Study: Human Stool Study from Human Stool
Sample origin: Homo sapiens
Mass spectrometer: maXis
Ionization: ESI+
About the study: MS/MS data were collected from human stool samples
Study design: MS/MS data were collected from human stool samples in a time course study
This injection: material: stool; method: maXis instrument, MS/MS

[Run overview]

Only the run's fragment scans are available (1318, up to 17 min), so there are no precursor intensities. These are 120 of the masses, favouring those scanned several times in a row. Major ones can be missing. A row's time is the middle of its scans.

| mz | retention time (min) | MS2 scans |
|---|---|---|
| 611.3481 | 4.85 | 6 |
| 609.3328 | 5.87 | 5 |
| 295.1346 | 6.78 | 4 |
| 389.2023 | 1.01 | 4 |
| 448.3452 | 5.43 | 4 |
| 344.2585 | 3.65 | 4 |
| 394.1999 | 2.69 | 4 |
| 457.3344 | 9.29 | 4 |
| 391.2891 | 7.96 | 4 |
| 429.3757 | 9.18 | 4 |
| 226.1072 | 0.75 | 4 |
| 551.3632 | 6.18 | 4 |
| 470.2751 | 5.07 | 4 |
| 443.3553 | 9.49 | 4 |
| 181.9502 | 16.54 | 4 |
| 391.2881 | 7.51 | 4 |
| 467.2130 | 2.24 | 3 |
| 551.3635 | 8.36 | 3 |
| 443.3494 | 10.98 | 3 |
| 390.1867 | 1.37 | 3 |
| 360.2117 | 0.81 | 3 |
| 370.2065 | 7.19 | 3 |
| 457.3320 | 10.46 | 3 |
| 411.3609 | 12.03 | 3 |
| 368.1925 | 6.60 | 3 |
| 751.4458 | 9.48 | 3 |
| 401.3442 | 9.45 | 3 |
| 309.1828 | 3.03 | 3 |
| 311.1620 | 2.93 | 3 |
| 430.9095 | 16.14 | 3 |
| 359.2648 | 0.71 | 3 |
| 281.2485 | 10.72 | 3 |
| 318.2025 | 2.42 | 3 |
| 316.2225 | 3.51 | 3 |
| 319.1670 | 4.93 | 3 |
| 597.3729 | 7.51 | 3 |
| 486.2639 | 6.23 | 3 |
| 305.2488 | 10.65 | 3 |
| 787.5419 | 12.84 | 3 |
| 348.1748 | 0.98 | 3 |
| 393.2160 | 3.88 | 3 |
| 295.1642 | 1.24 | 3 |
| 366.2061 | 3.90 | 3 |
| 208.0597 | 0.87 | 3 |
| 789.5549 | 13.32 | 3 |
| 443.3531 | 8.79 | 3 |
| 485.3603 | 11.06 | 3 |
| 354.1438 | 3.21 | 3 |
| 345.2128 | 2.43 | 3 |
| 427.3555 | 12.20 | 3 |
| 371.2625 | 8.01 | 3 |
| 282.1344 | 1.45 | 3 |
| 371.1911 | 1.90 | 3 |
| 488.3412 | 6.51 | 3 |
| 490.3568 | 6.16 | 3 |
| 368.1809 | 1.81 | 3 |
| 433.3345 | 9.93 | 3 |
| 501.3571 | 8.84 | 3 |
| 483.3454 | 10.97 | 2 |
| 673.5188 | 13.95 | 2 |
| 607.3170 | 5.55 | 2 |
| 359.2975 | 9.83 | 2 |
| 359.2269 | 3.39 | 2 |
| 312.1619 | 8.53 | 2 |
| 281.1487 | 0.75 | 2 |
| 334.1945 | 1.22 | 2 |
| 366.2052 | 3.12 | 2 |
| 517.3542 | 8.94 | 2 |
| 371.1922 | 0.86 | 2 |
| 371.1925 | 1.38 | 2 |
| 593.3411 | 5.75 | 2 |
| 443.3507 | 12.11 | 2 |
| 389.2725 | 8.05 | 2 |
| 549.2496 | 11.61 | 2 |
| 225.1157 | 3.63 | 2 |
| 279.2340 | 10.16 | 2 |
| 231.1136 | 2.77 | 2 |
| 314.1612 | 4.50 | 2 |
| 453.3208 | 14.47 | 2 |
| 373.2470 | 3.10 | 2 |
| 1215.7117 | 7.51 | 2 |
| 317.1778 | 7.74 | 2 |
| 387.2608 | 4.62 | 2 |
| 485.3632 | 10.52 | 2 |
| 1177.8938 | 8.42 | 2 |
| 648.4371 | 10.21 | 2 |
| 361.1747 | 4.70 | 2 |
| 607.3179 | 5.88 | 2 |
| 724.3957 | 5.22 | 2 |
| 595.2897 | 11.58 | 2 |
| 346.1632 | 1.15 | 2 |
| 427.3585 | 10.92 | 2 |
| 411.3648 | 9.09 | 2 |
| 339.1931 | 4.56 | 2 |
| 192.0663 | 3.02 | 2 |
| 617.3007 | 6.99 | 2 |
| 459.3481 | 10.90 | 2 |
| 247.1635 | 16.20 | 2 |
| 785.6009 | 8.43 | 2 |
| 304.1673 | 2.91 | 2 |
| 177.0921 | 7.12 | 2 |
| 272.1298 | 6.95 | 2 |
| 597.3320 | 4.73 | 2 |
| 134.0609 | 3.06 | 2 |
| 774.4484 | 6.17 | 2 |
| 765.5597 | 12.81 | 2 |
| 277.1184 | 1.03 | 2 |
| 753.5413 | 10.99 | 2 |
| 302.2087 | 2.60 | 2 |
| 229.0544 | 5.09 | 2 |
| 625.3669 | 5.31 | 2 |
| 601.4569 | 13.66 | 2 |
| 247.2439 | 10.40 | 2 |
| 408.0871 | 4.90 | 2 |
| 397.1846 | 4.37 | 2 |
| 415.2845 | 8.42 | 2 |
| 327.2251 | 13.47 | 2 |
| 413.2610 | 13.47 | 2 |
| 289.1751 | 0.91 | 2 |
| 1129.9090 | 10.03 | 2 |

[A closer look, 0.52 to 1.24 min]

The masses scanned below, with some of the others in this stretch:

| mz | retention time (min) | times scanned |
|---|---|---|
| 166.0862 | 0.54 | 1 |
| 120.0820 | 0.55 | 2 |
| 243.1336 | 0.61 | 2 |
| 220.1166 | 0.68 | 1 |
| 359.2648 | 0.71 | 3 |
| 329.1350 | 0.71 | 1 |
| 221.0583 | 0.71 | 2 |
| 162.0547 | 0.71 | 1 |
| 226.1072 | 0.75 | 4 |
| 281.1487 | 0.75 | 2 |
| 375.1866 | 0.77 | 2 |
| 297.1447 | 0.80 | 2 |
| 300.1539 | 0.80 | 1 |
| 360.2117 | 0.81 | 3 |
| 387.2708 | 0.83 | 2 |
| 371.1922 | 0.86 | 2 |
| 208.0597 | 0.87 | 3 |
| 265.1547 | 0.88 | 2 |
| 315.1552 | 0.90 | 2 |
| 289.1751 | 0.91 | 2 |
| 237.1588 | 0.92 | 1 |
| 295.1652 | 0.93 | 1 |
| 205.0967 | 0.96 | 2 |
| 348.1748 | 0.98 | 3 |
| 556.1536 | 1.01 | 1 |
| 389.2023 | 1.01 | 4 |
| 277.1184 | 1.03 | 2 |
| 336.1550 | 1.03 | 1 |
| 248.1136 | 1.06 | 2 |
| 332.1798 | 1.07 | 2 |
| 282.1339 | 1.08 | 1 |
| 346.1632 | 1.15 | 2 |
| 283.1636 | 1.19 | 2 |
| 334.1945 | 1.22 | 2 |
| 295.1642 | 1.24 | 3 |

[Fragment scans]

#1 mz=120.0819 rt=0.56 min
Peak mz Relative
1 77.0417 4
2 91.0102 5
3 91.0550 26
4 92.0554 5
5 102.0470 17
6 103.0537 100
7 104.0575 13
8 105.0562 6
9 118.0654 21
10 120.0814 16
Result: Composition C8H10N+; not identified further. May be an in-source fragment. Estimated probability 1.00.
Peak formulas, by exact mass: 91.0550 = C7H7+ (loss of CH3N); 102.0470 = C8H6+•; 103.0537 = C8H7+ (loss of NH3); 120.0814 = C8H10N+ precursor

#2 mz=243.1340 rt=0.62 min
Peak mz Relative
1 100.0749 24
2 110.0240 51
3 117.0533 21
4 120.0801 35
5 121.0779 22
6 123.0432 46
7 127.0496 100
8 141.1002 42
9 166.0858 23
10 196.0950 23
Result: Ion formula probably C11H19N2O4+. This scan alone may not settle the call.

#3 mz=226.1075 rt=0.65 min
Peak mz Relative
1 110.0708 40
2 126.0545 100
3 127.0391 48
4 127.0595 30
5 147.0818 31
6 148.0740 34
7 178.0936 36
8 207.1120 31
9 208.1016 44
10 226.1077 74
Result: Ion formula probably C11H16NO4+. This scan alone may not settle the call. Much of the strong signal is not assigned to this ion.

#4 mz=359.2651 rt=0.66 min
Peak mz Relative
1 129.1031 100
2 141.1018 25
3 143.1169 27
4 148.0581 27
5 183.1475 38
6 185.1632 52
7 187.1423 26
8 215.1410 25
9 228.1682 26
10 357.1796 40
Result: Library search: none. Formula: undetermined. Small ions: 129.1031 C6H13N2O+.

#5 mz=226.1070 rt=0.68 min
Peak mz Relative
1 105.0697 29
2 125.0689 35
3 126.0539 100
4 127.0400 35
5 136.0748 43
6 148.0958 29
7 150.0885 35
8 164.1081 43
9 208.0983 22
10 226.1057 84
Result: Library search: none. Formula: undetermined. Small ions: 164.1081 C10H14NO+, 127.0400 C6H7O3+, 105.0697 C8H9+.

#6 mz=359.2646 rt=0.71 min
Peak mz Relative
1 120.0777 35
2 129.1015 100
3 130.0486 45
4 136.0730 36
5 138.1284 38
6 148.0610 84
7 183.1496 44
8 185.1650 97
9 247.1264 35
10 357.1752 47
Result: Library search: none. Formula: undetermined. Small ions: 138.1284 C9H16N+.

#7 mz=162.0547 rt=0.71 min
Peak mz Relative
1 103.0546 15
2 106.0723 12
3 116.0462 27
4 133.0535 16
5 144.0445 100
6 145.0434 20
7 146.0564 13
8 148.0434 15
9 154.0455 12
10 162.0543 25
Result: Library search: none. Formula: undetermined. Precursor loses H2O to 144.0445. Small ions: 103.0546 C8H7+.

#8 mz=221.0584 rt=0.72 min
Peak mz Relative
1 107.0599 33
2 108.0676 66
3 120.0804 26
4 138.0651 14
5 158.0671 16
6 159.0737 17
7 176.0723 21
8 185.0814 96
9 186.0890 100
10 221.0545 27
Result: Ion formula probably C8H11ClN4Na+. This scan alone may not settle the call. Estimated probability 0.70.
Peak formulas, by exact mass: 107.0599 = C6H7N2+; 108.0676 = C6H8N2+•; 185.0814 = C8H10N4Na+ (loss of HCl); 186.0890 = C8H11N4Na+•
Candidates for C8H11ClN4 [M+Na]+, with the chance of each: Clc1cncc(N2CCNCC2)n1: 0.16; not listed: 0.84

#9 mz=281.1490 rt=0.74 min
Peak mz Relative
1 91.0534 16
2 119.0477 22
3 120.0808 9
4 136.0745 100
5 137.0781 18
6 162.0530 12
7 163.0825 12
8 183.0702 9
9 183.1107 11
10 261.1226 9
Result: Ion formula probably C12H22N2NaO4+. Estimated probability 0.57. Likely class: Carboxylic acids and derivatives.
Peak formulas, by exact mass: 119.0477 = C6H8NaO+; 120.0808 = C8H10N+; 136.0745 = C6H11NNaO+; 162.0530 = C7H9NNaO2+; 183.1107 = C7H16N2NaO2+ (loss of C5H6O2)

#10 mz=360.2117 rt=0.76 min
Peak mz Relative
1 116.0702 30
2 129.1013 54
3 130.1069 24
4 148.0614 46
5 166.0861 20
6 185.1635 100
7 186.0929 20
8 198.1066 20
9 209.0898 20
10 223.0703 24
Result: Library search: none. Formula: undetermined. Small ions: 116.0702 C5H10NO2+.

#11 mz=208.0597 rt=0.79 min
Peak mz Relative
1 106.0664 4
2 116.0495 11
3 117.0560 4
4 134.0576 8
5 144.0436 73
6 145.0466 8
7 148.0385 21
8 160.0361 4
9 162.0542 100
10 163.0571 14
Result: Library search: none. Tentative formulas, best first: C8H11NNaO4+ 0.13. Precursor loses CH2O2 to 162.0542, C2H4O2 to 148.0385, CH2O2 + H2O to 144.0436. Small ions: 116.0495 C8H6N+.

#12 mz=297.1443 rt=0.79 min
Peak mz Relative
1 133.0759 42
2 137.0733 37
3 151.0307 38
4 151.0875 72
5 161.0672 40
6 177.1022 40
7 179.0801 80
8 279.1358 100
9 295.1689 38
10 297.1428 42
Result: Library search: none. Formula: undetermined. Small ions: 133.0759 C8H9N2+.

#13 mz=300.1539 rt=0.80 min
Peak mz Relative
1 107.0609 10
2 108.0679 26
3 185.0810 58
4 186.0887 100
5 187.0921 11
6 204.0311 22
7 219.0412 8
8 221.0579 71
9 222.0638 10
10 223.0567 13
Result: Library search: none. Formula: undetermined. Small ions: 107.0609 C6H7N2+.

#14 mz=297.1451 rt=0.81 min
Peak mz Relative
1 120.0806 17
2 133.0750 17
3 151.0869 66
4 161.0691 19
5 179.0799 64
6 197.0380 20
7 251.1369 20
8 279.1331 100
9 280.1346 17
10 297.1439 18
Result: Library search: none. Tentative formulas, best first: C12H22N2NaO5+ 0.11. Precursor loses H2O to 279.1331, C6H10O4 to 151.0869. Small ions: 120.0806 C8H10N+.

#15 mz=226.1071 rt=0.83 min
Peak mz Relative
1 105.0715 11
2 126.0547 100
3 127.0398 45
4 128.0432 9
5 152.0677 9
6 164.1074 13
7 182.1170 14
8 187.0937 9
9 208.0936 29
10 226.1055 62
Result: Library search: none. Formula: undetermined. Precursor loses CO2 to 182.1170. Small ions: 127.0398 C6H7O3+.

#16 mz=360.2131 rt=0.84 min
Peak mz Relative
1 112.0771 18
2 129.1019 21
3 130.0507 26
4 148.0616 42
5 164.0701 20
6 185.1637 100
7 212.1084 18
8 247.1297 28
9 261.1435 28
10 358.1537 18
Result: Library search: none. Formula: undetermined. Small ions: 130.0507 C5H8NO3+, 112.0771 C6H10NO+.

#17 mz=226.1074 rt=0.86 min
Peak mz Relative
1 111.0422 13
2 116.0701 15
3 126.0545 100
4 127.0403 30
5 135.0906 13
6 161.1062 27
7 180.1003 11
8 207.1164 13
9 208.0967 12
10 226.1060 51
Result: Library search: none. Formula: undetermined. Precursor loses H2O to 208.0967, CH2O2 to 180.1003. Small ions: 127.0403 C6H7O3+, 116.0701 C5H10NO2+.

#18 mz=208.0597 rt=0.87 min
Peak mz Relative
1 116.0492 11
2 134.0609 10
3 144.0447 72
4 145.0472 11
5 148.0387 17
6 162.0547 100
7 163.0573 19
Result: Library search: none. Formula: undetermined. Precursor loses C2H4O2 to 148.0387. Small ions: 116.0492 C8H6N+.

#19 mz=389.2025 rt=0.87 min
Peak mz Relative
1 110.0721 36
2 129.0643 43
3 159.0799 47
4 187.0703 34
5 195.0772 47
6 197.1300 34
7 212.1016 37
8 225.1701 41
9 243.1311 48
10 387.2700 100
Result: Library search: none. Formula: undetermined.

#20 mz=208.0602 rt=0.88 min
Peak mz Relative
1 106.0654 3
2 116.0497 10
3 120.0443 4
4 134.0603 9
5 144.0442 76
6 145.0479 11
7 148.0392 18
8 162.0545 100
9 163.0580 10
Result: Ion C10H10NO4+, likely [M+H]+ of C10H9NO4; structure open.

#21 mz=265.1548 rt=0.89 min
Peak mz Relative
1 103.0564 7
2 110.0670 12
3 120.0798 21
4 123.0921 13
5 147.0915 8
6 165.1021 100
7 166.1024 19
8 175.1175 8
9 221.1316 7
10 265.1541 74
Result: Ion formula probably C14H21N2O3+. This scan alone may not settle the call. Estimated probability 0.78.
Peak formulas, by exact mass: 123.0921 = C7H11N2+; 147.0915 = C9H11N2+; 165.1021 = C9H13N2O+; 265.1541 = C14H21N2O3+ precursor

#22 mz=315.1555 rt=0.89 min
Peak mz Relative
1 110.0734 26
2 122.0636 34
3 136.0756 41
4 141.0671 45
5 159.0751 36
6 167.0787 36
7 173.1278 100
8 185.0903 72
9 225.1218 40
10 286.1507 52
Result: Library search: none. Formula: undetermined.

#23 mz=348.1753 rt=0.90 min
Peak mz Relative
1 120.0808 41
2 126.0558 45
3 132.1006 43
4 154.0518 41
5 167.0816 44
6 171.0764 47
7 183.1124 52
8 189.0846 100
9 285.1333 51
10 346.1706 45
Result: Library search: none. Formula: undetermined. Small ions: 126.0558 C6H8NO2+, 120.0808 C8H10N+.

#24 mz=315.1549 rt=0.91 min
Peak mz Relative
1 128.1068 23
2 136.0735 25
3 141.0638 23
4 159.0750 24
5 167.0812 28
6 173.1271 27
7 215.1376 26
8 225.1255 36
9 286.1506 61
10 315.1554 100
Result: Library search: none. Formula: undetermined.

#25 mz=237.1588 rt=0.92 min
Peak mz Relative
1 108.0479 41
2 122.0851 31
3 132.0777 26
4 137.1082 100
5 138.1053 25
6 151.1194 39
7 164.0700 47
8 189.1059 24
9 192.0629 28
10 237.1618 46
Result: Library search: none. Formula: undetermined. Small ions: 137.1082 C8H13N2+.

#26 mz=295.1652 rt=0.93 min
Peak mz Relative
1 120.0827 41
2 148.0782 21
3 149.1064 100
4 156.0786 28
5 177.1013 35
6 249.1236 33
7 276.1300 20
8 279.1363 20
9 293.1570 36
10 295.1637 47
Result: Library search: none. Formula: undetermined. Precursor loses C2H6O to 249.1236, C6H10O4 to 149.1064.

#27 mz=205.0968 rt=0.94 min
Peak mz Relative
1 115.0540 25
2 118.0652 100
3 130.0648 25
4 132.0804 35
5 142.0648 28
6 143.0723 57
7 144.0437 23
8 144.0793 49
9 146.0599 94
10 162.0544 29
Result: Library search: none. Formula: undetermined. Precursor loses C2H5NO2 to 130.0648. Small ions: 118.0652 C8H8N+, 115.0540 C9H7+.

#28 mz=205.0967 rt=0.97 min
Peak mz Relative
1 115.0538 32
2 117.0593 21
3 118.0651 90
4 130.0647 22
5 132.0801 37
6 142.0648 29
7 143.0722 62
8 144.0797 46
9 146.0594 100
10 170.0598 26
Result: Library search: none. Formula: undetermined. Precursor loses H2O + NH3 to 170.0598, C2H5NO2 to 130.0647. Small ions: 118.0651 C8H8N+.

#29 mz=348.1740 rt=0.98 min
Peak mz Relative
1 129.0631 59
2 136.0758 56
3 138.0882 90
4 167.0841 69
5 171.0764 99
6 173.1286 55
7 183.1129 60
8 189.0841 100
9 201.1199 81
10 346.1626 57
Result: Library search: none. Formula: undetermined.

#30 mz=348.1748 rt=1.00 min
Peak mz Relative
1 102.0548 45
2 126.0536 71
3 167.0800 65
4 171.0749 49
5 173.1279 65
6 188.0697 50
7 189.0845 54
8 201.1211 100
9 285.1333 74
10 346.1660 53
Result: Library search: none. Formula: undetermined. Small ions: 102.0548 C4H8NO2+.

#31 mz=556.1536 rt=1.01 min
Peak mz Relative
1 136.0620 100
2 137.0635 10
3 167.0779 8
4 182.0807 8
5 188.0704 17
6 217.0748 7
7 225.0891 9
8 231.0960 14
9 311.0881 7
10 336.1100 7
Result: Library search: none. Formula: undetermined.

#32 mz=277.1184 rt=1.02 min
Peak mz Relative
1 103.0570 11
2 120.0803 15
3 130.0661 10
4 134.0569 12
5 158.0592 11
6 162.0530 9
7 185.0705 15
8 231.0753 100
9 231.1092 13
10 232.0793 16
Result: Ion formula probably C12H18N2NaO4+. Estimated probability 0.66.
Peak formulas, by exact mass: 120.0803 = C8H10N+; 130.0661 = C9H8N+; 158.0592 = C8H9NNaO+; 162.0530 = C7H9NNaO2+; 185.0705 = C9H10N2NaO+ (loss of C3H8O3); 231.0753 = C10H12N2NaO3+ (loss of C2H6O)

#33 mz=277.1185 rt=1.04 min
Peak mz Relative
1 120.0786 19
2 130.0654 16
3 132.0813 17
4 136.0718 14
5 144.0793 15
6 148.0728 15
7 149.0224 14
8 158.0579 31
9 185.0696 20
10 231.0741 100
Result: Ion formula probably C12H18N2NaO4+. Estimated probability 0.66.
Peak formulas, by exact mass: 120.0786 = C6H11NNa+; 130.0654 = C9H8N+; 132.0813 = C9H10N+; 144.0793 = C8H11NNa+; 149.0224 = C6H6NaO3+; 158.0579 = C8H9NNaO+; 185.0696 = C9H10N2NaO+ (loss of C3H8O3); 231.0741 = C10H12N2NaO3+ (loss of C2H6O)

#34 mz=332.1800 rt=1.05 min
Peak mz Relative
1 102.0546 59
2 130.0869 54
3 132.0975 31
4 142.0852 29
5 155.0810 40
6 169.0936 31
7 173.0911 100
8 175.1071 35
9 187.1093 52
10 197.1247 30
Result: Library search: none. Formula: undetermined. Small ions: 102.0546 C4H8NO2+.

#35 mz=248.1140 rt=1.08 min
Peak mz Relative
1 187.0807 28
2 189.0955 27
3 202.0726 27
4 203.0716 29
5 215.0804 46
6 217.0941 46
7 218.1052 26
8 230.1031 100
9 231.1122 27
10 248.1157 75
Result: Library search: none. Formula: undetermined. Precursor loses H2O to 230.1031.

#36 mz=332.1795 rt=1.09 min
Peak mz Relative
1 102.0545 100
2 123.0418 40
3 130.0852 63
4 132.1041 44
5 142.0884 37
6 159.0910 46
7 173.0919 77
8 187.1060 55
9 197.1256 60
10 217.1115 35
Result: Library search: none. Formula: undetermined. Small ions: 102.0545 C4H8NO2+.

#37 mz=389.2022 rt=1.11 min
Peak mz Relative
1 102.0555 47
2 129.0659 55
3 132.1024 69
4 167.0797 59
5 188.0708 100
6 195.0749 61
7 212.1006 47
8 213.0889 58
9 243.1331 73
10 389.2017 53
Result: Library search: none. Formula: undetermined. Small ions: 129.0659 C5H9N2O2+, 102.0555 C4H8NO2+.

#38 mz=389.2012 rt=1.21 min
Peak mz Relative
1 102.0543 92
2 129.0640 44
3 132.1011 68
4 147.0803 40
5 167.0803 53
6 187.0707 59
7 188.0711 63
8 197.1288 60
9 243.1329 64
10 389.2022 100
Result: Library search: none. Formula: undetermined.

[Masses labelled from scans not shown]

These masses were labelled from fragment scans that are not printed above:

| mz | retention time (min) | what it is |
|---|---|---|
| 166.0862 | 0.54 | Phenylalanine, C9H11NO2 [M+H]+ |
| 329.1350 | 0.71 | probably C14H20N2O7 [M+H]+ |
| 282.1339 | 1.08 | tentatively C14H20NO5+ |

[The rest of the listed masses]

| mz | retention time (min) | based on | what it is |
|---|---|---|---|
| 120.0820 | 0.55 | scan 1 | C8H10N+ |
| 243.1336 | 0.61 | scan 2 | tentatively C11H19N2O4+ |
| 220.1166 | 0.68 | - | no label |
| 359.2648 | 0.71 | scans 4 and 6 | no label |
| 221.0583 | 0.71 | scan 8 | tentatively C8H11ClN4Na+ |
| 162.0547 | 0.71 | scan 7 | no label |
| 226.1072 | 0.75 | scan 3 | tentatively C11H16NO4+ (the spectrum may be mixed) |
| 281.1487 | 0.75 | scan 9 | tentatively C12H22N2NaO4+ |
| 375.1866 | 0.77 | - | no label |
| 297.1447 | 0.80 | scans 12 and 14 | no label |
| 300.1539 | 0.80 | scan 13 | no label |
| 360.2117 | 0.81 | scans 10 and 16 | no label |
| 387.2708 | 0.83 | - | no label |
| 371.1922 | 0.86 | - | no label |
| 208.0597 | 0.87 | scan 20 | probably C10H9NO4 [M+H]+ |
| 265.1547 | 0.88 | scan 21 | tentatively C14H21N2O3+ |
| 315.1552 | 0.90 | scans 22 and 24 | no label |
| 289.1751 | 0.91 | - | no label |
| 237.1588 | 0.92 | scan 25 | no label |
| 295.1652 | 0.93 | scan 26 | no label |
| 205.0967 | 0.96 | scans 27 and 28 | no label |
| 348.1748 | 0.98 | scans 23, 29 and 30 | no label |
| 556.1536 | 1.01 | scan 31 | no label |
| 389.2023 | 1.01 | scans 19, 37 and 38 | no label |
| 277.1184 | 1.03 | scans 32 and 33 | tentatively C12H18N2NaO4+ |
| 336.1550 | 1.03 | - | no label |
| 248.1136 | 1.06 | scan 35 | no label |
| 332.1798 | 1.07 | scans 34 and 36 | no label |
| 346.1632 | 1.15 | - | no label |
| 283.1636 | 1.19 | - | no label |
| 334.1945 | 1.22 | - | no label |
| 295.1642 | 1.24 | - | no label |